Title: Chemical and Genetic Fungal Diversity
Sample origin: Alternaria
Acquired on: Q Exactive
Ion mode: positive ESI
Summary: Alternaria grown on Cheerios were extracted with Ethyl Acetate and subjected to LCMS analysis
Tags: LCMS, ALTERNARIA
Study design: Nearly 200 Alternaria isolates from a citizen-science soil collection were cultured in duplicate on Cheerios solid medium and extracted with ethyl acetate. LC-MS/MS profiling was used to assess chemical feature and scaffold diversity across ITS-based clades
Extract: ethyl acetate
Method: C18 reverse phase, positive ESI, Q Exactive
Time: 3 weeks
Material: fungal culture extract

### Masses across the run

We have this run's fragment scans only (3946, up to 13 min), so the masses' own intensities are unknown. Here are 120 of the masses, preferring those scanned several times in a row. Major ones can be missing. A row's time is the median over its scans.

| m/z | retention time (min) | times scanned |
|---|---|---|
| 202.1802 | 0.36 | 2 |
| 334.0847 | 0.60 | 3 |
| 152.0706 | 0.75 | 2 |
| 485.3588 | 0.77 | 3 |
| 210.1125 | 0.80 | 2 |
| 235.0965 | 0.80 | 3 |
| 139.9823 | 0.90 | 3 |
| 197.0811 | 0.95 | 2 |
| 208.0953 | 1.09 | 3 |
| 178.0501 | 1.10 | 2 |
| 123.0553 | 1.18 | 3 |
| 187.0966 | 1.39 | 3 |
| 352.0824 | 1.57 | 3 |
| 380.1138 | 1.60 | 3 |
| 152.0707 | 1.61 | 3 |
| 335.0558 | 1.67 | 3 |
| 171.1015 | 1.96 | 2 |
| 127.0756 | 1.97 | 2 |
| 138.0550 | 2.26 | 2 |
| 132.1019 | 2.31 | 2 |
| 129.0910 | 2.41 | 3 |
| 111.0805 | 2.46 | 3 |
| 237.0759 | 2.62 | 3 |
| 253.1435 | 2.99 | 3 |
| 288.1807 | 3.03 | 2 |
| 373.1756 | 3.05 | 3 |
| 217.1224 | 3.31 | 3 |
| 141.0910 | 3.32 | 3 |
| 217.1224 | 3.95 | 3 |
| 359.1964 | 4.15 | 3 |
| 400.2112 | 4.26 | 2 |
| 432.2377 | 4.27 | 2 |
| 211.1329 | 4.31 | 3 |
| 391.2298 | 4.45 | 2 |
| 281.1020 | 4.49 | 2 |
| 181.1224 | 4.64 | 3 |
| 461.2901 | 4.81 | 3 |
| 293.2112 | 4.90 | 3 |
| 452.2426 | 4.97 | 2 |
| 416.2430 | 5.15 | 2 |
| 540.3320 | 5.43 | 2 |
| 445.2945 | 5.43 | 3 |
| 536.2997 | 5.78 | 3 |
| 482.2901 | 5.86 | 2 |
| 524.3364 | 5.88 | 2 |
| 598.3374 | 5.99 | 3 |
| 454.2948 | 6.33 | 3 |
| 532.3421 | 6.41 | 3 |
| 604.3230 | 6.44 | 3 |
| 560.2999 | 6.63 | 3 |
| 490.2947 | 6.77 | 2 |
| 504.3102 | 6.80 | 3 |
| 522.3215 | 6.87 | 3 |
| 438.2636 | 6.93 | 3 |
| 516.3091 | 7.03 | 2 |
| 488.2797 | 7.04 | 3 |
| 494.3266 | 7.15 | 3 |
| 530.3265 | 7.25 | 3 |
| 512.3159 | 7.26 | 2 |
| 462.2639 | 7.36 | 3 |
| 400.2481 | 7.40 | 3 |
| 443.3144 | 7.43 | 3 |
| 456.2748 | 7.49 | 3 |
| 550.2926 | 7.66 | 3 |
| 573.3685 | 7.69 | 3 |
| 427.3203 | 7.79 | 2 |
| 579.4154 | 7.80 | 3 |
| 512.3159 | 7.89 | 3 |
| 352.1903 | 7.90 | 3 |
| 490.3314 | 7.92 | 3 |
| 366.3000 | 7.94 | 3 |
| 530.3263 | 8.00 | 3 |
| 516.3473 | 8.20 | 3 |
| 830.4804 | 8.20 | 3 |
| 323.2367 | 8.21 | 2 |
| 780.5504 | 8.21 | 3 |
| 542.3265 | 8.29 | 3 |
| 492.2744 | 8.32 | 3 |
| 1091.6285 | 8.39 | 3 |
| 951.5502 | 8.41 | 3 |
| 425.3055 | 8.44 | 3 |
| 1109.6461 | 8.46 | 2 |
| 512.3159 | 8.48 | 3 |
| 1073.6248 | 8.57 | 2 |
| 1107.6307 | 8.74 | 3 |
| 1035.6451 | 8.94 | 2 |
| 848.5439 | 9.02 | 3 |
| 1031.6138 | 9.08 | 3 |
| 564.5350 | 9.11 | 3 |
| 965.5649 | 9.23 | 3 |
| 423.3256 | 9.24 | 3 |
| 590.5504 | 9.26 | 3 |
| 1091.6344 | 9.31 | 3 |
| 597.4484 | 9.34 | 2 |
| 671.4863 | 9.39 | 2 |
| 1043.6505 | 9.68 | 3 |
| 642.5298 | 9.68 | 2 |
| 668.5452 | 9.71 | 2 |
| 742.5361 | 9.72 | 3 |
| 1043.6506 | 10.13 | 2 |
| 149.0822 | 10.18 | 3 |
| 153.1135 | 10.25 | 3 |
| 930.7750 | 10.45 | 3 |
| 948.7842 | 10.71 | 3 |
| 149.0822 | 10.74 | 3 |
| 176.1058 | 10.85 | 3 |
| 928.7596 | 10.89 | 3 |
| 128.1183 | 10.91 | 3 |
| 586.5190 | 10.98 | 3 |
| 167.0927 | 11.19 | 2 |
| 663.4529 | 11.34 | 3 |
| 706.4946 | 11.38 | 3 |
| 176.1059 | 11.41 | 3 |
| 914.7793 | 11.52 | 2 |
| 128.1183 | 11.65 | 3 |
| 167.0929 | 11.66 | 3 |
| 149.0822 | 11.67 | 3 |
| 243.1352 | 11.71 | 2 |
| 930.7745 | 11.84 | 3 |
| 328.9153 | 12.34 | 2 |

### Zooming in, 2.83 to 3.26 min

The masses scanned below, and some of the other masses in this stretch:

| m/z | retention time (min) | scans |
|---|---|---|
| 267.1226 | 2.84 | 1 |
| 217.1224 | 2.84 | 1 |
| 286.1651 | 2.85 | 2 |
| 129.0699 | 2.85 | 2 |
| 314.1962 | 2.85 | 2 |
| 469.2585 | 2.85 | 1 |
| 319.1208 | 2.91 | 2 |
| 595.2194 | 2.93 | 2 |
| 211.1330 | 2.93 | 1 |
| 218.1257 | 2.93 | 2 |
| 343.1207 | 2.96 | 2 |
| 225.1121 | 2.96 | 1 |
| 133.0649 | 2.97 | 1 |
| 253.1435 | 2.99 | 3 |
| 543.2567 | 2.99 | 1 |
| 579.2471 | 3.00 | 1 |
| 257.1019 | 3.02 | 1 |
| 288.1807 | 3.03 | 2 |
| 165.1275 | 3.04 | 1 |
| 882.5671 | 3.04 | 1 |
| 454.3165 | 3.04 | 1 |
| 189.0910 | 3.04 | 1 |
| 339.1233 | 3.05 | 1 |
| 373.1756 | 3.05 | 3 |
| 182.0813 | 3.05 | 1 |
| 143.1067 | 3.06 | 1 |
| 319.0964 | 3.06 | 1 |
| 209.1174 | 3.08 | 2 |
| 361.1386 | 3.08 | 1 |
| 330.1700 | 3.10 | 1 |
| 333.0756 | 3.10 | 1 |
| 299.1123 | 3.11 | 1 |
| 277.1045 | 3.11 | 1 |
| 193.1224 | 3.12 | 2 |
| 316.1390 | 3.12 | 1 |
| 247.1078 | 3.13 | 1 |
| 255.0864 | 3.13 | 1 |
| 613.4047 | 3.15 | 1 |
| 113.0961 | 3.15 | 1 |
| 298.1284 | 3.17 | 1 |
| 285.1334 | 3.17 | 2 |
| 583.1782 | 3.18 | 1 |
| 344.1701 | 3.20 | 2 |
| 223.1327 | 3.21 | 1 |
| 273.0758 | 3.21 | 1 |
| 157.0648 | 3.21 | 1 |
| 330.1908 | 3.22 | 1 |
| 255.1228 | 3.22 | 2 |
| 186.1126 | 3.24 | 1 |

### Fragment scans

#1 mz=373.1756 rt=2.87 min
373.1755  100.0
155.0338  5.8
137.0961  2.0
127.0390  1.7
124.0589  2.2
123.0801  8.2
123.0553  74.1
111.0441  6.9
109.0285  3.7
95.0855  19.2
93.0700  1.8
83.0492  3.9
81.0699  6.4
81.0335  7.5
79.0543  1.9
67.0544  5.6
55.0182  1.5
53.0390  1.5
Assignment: Best ion formula, uncertain: C20H25N2O5+.
Peaks: 67.0544: C5H7+ | 81.0335: C5H5O+ | 81.0699: C6H9+ | 83.0492: C5H7O+ | 95.0855: C7H11+ | 109.0285: C6H5O2+ | 111.0441: C6H7O2+ | 123.0553: C6H7N2O+ | 123.0801: C8H11O+ | 155.0338: C7H7O4+ | 373.1755: C20H25N2O5+ precursor

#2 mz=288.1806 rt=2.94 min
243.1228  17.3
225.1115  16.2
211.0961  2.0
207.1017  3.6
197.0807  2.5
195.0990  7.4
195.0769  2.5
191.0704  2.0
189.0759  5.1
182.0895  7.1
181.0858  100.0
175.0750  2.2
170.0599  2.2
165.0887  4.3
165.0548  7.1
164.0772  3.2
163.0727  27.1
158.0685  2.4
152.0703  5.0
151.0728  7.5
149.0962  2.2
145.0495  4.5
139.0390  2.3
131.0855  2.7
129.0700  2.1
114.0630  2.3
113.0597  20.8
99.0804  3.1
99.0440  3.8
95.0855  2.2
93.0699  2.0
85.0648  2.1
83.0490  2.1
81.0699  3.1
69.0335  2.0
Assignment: Composition C14H26NO5+; not identified further. Some main peaks are unassigned, so the spectrum may be mixed.

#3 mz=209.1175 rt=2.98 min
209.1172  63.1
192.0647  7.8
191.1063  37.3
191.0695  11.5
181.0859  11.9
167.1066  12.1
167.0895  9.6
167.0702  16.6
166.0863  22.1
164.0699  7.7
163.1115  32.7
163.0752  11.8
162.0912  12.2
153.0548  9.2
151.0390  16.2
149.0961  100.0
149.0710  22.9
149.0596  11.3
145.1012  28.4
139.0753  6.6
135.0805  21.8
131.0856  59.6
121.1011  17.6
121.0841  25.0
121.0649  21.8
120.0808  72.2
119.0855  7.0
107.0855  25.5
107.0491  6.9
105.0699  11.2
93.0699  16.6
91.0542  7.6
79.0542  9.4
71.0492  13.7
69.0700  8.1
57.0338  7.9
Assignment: Losses from the precursor: H2O to 191.1063, CH2O2 to 163.1115, C2H4O2 to 149.0961, CH2O2 + H2O to 145.1012. By mass alone: 163.1115 C11H15O+, 153.0548 C8H9O3+, 149.0961 C10H13O+, 145.1012 C11H13+, 135.0805 C9H11O+, 131.0856 C10H11+, 121.0649 C8H9O+, 119.0855 C9H11+, 107.0855 C8H11+, 107.0491 C7H7O+, 105.0699 C8H9+, 93.0699 C7H9+, 91.0542 C7H7+, 79.0542 C6H7+, 71.0492 C4H7O+, 69.0700 C5H9+, 57.0338 C3H5O+. No confident formula. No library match.

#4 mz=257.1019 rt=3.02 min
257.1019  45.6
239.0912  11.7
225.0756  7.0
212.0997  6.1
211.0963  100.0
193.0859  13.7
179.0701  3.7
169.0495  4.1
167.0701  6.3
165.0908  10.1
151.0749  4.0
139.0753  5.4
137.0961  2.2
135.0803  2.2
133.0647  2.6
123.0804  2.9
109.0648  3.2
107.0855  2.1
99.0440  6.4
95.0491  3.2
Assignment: Likely formula C12H16O6 ([M+H]+, ion C12H17O6+).
Peaks: 99.0440: C5H7O2+ | 139.0753: C8H11O2+ | 151.0749: C9H11O2+ | 165.0908: C10H13O2+ | 167.0701: C9H11O3+ | 169.0495: C8H9O4+ | 193.0859: C11H13O3+ | 211.0963: C11H15O4+ | 225.0756: C11H13O5+ | 239.0912: C12H15O5+ | 257.1019: C12H17O6+ precursor

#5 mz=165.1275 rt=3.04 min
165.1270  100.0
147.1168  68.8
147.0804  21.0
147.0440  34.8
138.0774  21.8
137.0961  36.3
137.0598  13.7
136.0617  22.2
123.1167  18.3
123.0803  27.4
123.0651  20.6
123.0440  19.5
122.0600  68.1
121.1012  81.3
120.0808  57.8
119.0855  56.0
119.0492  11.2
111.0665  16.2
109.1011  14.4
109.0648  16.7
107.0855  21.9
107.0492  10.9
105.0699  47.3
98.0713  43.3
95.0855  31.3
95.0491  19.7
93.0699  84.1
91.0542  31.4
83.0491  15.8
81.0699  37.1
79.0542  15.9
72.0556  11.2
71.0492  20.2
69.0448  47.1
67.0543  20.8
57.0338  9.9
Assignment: Losses from the precursor: C2H4 to 137.0961, C2H2O to 123.1167, C3H6 to 123.0803, C2H6O to 119.0855. Ranked ion formulas (unconfirmed): C11H17O+, score 0.87. If C11H17O+: assigned product ions: 137.0961 C9H13O+, 123.1167 C9H15+, 123.0803 C8H11O+, 119.0855 C9H11+, 109.1011 C8H13+, 109.0648 C7H9O+, 107.0855 C8H11+, 107.0492 C7H7O+, 105.0699 C8H9+, 95.0855 C7H11+, 95.0491 C6H7O+, 93.0699 C7H9+, 91.0542 C7H7+, 83.0491 C5H7O+, 81.0699 C6H9+, 79.0542 C6H7+, 71.0492 C4H7O+, 67.0543 C5H7+, 57.0338 C3H5O+. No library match.

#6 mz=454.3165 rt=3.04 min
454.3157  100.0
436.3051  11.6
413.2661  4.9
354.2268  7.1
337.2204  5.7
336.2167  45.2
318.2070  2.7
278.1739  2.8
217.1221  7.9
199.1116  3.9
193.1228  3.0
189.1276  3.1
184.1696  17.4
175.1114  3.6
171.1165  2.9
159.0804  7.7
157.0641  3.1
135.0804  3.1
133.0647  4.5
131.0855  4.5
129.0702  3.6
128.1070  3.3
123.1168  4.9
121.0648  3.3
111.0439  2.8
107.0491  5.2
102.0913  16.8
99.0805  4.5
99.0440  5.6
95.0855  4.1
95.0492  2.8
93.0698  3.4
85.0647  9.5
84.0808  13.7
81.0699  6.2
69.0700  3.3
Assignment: Best ion formula, uncertain: C25H44NO6+.
Peaks: 69.0700: C5H9+ | 81.0699: C6H9+ | 84.0808: C5H10N+ | 85.0647: C5H9O+ | 93.0698: C7H9+ | 95.0492: C6H7O+ | 95.0855: C7H11+ | 99.0440: C5H7O2+ | 99.0805: C6H11O+ | 102.0913: C5H12NO+ | 107.0491: C7H7O+ | 111.0439: C6H7O2+ | 121.0648: C8H9O+ | 123.1168: C9H15+ | 128.1070: C7H14NO+ | 129.0702: C10H9+ | 131.0855: C10H11+ | 133.0647: C9H9O+ | 135.0804: C9H11O+ | 157.0641: C11H9O+ | 159.0804: C11H11O+ | 171.1165: C13H15+ | 175.1114: C12H15O+ | 184.1696: C11H22NO+ | 189.1276: C13H17O+ | 193.1228: C12H17O2+ | 199.1116: C14H15O+ | 217.1221: C14H17O2+ | 336.2167: C19H30NO4+ | 354.2268: C19H32NO5+ | 436.3051: C25H42NO5+ | 454.3157: C25H44NO6+ precursor

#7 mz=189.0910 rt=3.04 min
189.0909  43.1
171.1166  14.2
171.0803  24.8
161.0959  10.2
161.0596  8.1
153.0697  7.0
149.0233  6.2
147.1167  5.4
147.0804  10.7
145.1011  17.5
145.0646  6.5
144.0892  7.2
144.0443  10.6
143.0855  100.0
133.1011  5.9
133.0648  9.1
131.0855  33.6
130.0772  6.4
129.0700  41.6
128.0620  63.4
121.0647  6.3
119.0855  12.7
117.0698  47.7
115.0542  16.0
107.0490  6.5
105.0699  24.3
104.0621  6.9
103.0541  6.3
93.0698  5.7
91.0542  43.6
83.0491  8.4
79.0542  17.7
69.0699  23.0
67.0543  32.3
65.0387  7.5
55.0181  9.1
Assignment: Composition C12H13O2+; not identified further.
Peaks: 55.0181: C3H3O+ | 65.0387: C5H5+ | 67.0543: C5H7+ | 69.0699: C5H9+ | 79.0542: C6H7+ | 83.0491: C5H7O+ | 91.0542: C7H7+ | 93.0698: C7H9+ | 103.0541: C8H7+ | 105.0699: C8H9+ | 107.0490: C7H7O+ | 115.0542: C9H7+ | 117.0698: C9H9+ | 119.0855: C9H11+ | 121.0647: C8H9O+ | 128.0620: C10H8+• | 129.0700: C10H9+ | 131.0855: C10H11+ | 133.0648: C9H9O+ | 143.0855: C11H11+ | 145.0646: C10H9O+ | 145.1011: C11H13+ | 147.0804: C10H11O+ | 153.0697: C12H9+ | 161.0596: C10H9O2+ | 161.0959: C11H13O+ | 171.0803: C12H11O+ | 189.0909: C12H13O2+ precursor

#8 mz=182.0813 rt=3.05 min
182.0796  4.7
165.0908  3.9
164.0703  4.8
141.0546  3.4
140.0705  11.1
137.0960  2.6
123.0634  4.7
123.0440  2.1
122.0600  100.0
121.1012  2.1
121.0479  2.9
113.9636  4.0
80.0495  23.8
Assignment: Likely formula C9H11NO3 ([M+H]+, ion C9H12NO3+).
Peaks: 80.0495: C5H6N+ | 122.0600: C7H8NO+ | 140.0705: C7H10NO2+ | 164.0703: C9H10NO2+ | 182.0796: C9H12NO3+ precursor

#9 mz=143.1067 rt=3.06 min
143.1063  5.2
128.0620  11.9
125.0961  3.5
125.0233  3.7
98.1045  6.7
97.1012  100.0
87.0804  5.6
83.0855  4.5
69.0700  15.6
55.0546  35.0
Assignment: Likely formula C8H14O2 ([M+H]+, ion C8H15O2+).
Peaks: 55.0546: C4H7+ | 69.0700: C5H9+ | 83.0855: C6H11+ | 87.0804: C5H11O+ | 97.1012: C7H13+ | 143.1063: C8H15O2+ precursor
Chance of each structure for C8H14O2 [M+H]+: CCCC1CCCC(=O)O1 (0.12) | gamma-Octanolactone, CCCCC1CCC(=O)O1 (0.12) | 6,6-dimethyloxepan-2-one, CC1(C)CCCC(=O)OC1 (0.03) | something else (0.73)

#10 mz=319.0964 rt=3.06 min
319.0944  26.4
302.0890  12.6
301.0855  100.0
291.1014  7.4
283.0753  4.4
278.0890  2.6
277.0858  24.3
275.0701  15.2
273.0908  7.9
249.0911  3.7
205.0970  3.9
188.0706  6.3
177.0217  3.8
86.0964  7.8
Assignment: Likely formula C20H14O4 ([M+H]+, ion C20H15O4+).
Peaks: 273.0908: C19H13O2+ | 275.0701: C18H11O3+ | 277.0858: C18H13O3+ | 283.0753: C20H11O2+ | 291.1014: C19H15O3+ | 301.0855: C20H13O3+ | 319.0944: C20H15O4+ precursor

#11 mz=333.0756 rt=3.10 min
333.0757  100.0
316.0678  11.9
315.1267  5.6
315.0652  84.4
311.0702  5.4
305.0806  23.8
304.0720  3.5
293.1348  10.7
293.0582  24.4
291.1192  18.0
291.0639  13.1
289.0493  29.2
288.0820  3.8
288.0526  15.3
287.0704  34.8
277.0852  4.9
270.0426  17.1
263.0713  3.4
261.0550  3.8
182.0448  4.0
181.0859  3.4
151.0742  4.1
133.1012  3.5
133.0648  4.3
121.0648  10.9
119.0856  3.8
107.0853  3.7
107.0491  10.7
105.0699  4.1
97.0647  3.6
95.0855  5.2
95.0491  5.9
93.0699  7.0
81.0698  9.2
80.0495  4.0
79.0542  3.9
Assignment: Best ion formula, uncertain: C20H13O5+. The call may need more than this one scan.
Peaks: 261.0550: C17H9O3+ | 277.0852: C18H13O3+ | 287.0704: C19H11O3+ | 305.0806: C19H13O4+ | 315.0652: C20H11O4+ | 333.0757: C20H13O5+ precursor

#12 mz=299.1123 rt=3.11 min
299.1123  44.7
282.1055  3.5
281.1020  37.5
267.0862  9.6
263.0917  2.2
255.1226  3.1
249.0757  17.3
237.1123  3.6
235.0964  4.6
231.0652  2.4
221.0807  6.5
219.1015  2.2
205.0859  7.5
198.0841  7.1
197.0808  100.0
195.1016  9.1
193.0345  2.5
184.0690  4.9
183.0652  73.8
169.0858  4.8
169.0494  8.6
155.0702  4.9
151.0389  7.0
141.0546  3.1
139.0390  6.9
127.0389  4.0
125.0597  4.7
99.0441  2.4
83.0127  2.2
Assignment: Composition C14H19O7+; not identified further.
Peaks: 125.0597: C7H9O2+ | 139.0390: C7H7O3+ | 151.0389: C8H7O3+ | 155.0702: C8H11O3+ | 169.0494: C8H9O4+ | 169.0858: C9H13O3+ | 183.0652: C9H11O4+ | 195.1016: C11H15O3+ | 197.0808: C10H13O4+ | 205.0859: C12H13O3+ | 221.0807: C12H13O4+ | 235.0964: C13H15O4+ | 249.0757: C13H13O5+ | 267.0862: C13H15O6+ | 281.1020: C14H17O6+ | 299.1123: C14H19O7+ precursor

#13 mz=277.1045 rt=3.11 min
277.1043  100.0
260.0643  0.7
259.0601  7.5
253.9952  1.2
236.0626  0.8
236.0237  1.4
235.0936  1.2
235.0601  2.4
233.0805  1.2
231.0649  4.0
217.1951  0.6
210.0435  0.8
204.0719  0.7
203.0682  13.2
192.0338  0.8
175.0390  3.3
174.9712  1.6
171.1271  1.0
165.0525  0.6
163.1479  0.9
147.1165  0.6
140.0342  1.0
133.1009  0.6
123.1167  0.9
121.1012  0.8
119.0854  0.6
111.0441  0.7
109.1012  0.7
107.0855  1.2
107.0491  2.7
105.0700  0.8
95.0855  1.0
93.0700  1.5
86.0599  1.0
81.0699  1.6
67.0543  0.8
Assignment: Likely formula C13H18O5 ([M+Na]+, ion C13H18NaO5+).
Peaks: 67.0543: C5H7+ | 81.0699: C6H9+ | 93.0700: C7H9+ | 95.0855: C7H11+ | 105.0700: C8H9+ | 107.0491: C7H7O+ | 107.0855: C8H11+ | 109.1012: C8H13+ | 111.0441: C6H7O2+ | 119.0854: C9H11+ | 123.1167: C9H15+ | 165.0525: C7H10NaO3+ | 175.0390: C10H7O3+ | 203.0682: C10H12NaO3+ | 235.0936: C11H16NaO4+ | 277.1043: C13H18NaO5+ precursor

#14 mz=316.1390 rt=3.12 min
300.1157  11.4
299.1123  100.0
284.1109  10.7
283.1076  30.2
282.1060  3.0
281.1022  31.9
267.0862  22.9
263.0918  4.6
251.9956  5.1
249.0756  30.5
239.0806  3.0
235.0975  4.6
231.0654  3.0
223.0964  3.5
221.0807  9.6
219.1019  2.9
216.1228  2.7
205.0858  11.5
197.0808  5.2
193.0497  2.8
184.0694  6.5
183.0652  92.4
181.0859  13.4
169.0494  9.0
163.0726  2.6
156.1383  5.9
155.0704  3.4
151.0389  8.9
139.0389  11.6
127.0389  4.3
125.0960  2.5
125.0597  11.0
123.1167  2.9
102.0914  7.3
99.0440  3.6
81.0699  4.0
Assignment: Composition C14H22NO7+; not identified further.
Peaks: 81.0699: C6H9+ | 125.0597: C7H9O2+ | 127.0389: C6H7O3+ | 139.0389: C7H7O3+ | 151.0389: C8H7O3+ | 156.1383: C9H18NO+ | 169.0494: C8H9O4+ | 181.0859: C10H13O3+ | 183.0652: C9H11O4+ | 197.0808: C10H13O4+ | 205.0858: C12H13O3+ | 221.0807: C12H13O4+ | 249.0756: C13H13O5+ | 263.0918: C14H15O5+ | 267.0862: C13H15O6+ | 281.1022: C14H17O6+ | 299.1123: C14H19O7+

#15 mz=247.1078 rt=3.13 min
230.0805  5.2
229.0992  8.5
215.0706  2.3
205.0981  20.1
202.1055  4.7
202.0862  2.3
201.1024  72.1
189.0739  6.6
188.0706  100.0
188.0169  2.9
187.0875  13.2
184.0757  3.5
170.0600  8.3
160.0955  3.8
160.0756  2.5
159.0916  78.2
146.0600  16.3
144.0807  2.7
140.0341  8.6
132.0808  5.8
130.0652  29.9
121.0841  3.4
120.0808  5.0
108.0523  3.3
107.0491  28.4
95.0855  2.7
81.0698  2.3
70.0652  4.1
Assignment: N-Acetyltryptophan, C13H14N2O3, [M+H]+, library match (level 2). SMILES CC(=O)NC(Cc1c[nH]c2ccccc12)C(=O)O Isomers are not excluded. Belongs to Organic acids and derivatives > Carboxylic acids and derivatives.
Peaks: 130.0652: C9H8N+ indolylmethyl (quinolinium) | 132.0808: C9H10N+ (piece *Cc1c[nH]c2ccccc12) | 144.0807: C10H10N+ | 146.0600: C9H8NO+ | 159.0916: C10H11N2+ tryptophan immonium | 160.0756: C10H10NO+ | 170.0600: C11H8NO+ | 184.0757: C12H10NO+ | 187.0875: C11H11N2O+ | 188.0706: C11H10NO2+ (piece *C(Cc1c[nH]c2ccccc12)C(=O)O) | 201.1024: C12H13N2O+ | 205.0981: C11H13N2O2+ | 230.0805: C13H12NO3+

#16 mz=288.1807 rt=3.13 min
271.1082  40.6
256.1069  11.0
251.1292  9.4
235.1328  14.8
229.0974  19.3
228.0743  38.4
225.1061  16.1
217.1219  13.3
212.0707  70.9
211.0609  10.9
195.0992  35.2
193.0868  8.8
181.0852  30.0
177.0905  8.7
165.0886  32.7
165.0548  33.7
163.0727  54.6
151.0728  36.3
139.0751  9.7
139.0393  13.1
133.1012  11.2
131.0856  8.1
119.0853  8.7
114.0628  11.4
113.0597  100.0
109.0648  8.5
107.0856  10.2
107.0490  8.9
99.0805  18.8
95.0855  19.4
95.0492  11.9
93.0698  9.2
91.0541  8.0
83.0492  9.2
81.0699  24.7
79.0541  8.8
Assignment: Likely formula C14H22O5 ([M+NH4]+, ion C14H26NO5+). Some main peaks are unassigned, so the spectrum may be mixed.

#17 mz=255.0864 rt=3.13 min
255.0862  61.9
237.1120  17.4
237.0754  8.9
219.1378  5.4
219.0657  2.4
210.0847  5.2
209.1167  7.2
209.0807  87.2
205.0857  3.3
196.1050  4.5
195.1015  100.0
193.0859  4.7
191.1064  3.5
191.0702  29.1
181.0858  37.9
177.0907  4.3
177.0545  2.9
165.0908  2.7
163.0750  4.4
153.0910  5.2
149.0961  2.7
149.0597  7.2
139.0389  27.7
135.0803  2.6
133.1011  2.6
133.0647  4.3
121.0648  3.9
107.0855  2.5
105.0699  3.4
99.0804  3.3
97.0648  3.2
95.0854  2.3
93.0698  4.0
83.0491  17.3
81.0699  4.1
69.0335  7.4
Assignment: Likely formula C12H14O6 ([M+H]+, ion C12H15O6+).
Peaks: 69.0335: C4H5O+ | 81.0699: C6H9+ | 83.0491: C5H7O+ | 133.0647: C9H9O+ | 139.0389: C7H7O3+ | 149.0597: C9H9O2+ | 153.0910: C9H13O2+ | 163.0750: C10H11O2+ | 177.0907: C11H13O2+ | 181.0858: C10H13O3+ | 191.0702: C11H11O3+ | 193.0859: C11H13O3+ | 209.0807: C11H13O4+ | 237.0754: C12H13O5+ | 255.0862: C12H15O6+ precursor

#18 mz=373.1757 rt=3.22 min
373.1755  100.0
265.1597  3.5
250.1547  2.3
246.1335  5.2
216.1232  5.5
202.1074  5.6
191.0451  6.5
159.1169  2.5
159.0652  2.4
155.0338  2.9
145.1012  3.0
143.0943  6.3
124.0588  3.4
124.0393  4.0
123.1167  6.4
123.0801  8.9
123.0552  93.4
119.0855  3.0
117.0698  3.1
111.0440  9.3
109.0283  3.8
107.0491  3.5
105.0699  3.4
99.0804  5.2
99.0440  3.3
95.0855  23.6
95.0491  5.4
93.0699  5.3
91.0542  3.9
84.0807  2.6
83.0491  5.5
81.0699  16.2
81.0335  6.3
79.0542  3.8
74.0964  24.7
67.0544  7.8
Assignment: Best ion formula, uncertain: C20H25N2O5+.
Peaks: 67.0544: C5H7+ | 74.0964: C4H12N+ | 79.0542: C6H7+ | 81.0335: C5H5O+ | 81.0699: C6H9+ | 83.0491: C5H7O+ | 91.0542: C7H7+ | 93.0699: C7H9+ | 95.0491: C6H7O+ | 95.0855: C7H11+ | 99.0804: C6H11O+ | 109.0283: C6H5O2+ | 111.0440: C6H7O2+ | 123.0552: C6H7N2O+ | 123.0801: C8H11O+ | 123.1167: C9H15+ | 124.0393: C6H6NO2+ | 191.0451: C9H7N2O3+ | 202.1074: C9H16NO4+ | 216.1232: C10H18NO4+ | 246.1335: C11H20NO5+ | 373.1755: C20H25N2O5+ precursor

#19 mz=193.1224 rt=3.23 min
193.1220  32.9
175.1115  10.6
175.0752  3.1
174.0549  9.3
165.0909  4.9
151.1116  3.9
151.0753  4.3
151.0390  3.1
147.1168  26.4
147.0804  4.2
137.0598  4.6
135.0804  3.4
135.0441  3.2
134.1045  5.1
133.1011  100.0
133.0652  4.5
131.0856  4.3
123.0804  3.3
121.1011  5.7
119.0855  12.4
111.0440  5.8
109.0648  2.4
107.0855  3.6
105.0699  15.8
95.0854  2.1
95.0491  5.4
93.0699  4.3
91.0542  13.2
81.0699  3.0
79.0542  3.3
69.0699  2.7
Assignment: Composition C12H17O2+; not identified further.
Peaks: 91.0542: C7H7+ | 93.0699: C7H9+ | 95.0491: C6H7O+ | 105.0699: C8H9+ | 111.0440: C6H7O2+ | 119.0855: C9H11+ | 131.0856: C10H11+ | 133.0652: C9H9O+ | 137.0598: C8H9O2+ | 147.0804: C10H11O+ | 151.0753: C9H11O2+ | 165.0909: C10H13O2+ | 175.1115: C12H15O+ | 193.1220: C12H17O2+ precursor

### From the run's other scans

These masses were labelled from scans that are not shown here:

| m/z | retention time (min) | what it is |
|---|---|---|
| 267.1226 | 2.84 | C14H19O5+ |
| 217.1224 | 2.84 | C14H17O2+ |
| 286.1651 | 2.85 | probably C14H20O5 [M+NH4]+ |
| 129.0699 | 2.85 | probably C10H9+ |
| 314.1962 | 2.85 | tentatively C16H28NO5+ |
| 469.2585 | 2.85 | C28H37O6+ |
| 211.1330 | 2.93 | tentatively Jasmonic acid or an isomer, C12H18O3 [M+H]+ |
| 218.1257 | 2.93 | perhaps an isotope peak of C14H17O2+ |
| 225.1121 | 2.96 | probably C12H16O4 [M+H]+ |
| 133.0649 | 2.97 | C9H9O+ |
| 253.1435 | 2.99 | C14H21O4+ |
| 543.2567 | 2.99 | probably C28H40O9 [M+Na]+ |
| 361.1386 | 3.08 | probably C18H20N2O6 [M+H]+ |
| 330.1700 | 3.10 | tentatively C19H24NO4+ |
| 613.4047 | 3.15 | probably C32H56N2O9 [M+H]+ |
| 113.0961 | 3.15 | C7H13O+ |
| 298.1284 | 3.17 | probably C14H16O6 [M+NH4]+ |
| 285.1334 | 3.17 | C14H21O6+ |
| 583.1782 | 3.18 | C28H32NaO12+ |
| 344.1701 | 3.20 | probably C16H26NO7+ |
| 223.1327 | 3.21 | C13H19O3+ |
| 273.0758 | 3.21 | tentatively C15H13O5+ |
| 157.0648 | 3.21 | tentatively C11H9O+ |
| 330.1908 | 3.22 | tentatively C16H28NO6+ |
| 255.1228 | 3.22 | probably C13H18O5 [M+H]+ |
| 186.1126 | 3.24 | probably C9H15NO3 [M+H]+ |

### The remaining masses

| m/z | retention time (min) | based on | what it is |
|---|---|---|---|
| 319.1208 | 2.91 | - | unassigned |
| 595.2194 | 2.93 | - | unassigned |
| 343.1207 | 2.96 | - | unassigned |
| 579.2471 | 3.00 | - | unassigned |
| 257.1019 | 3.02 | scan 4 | probably C12H16O6 [M+H]+ |
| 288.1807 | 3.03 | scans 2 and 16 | probably C14H22O5 [M+NH4]+ (the spectrum may be mixed) |
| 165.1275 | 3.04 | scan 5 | unassigned |
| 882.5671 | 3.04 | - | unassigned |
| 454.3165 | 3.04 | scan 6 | tentatively C25H44NO6+ |
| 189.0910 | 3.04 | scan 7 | C12H13O2+ |
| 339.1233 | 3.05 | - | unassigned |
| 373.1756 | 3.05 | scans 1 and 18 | tentatively C20H25N2O5+ |
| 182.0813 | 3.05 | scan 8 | probably C9H11NO3 [M+H]+ |
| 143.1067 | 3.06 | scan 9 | probably C8H14O2 [M+H]+ |
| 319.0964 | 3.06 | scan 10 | probably C20H14O4 [M+H]+ |
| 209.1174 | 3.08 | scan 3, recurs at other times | unassigned (perhaps background, or a peak's tail) |
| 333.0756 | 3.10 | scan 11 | tentatively C20H13O5+ |
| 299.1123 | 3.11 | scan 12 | C14H19O7+ |
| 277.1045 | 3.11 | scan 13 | probably C13H18O5 [M+Na]+ |
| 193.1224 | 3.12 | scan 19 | C12H17O2+ |
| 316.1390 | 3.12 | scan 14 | C14H22NO7+ |
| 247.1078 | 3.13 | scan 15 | putatively N-Acetyltryptophan, C13H14N2O3 [M+H]+ |
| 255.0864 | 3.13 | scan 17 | probably C12H14O6 [M+H]+ |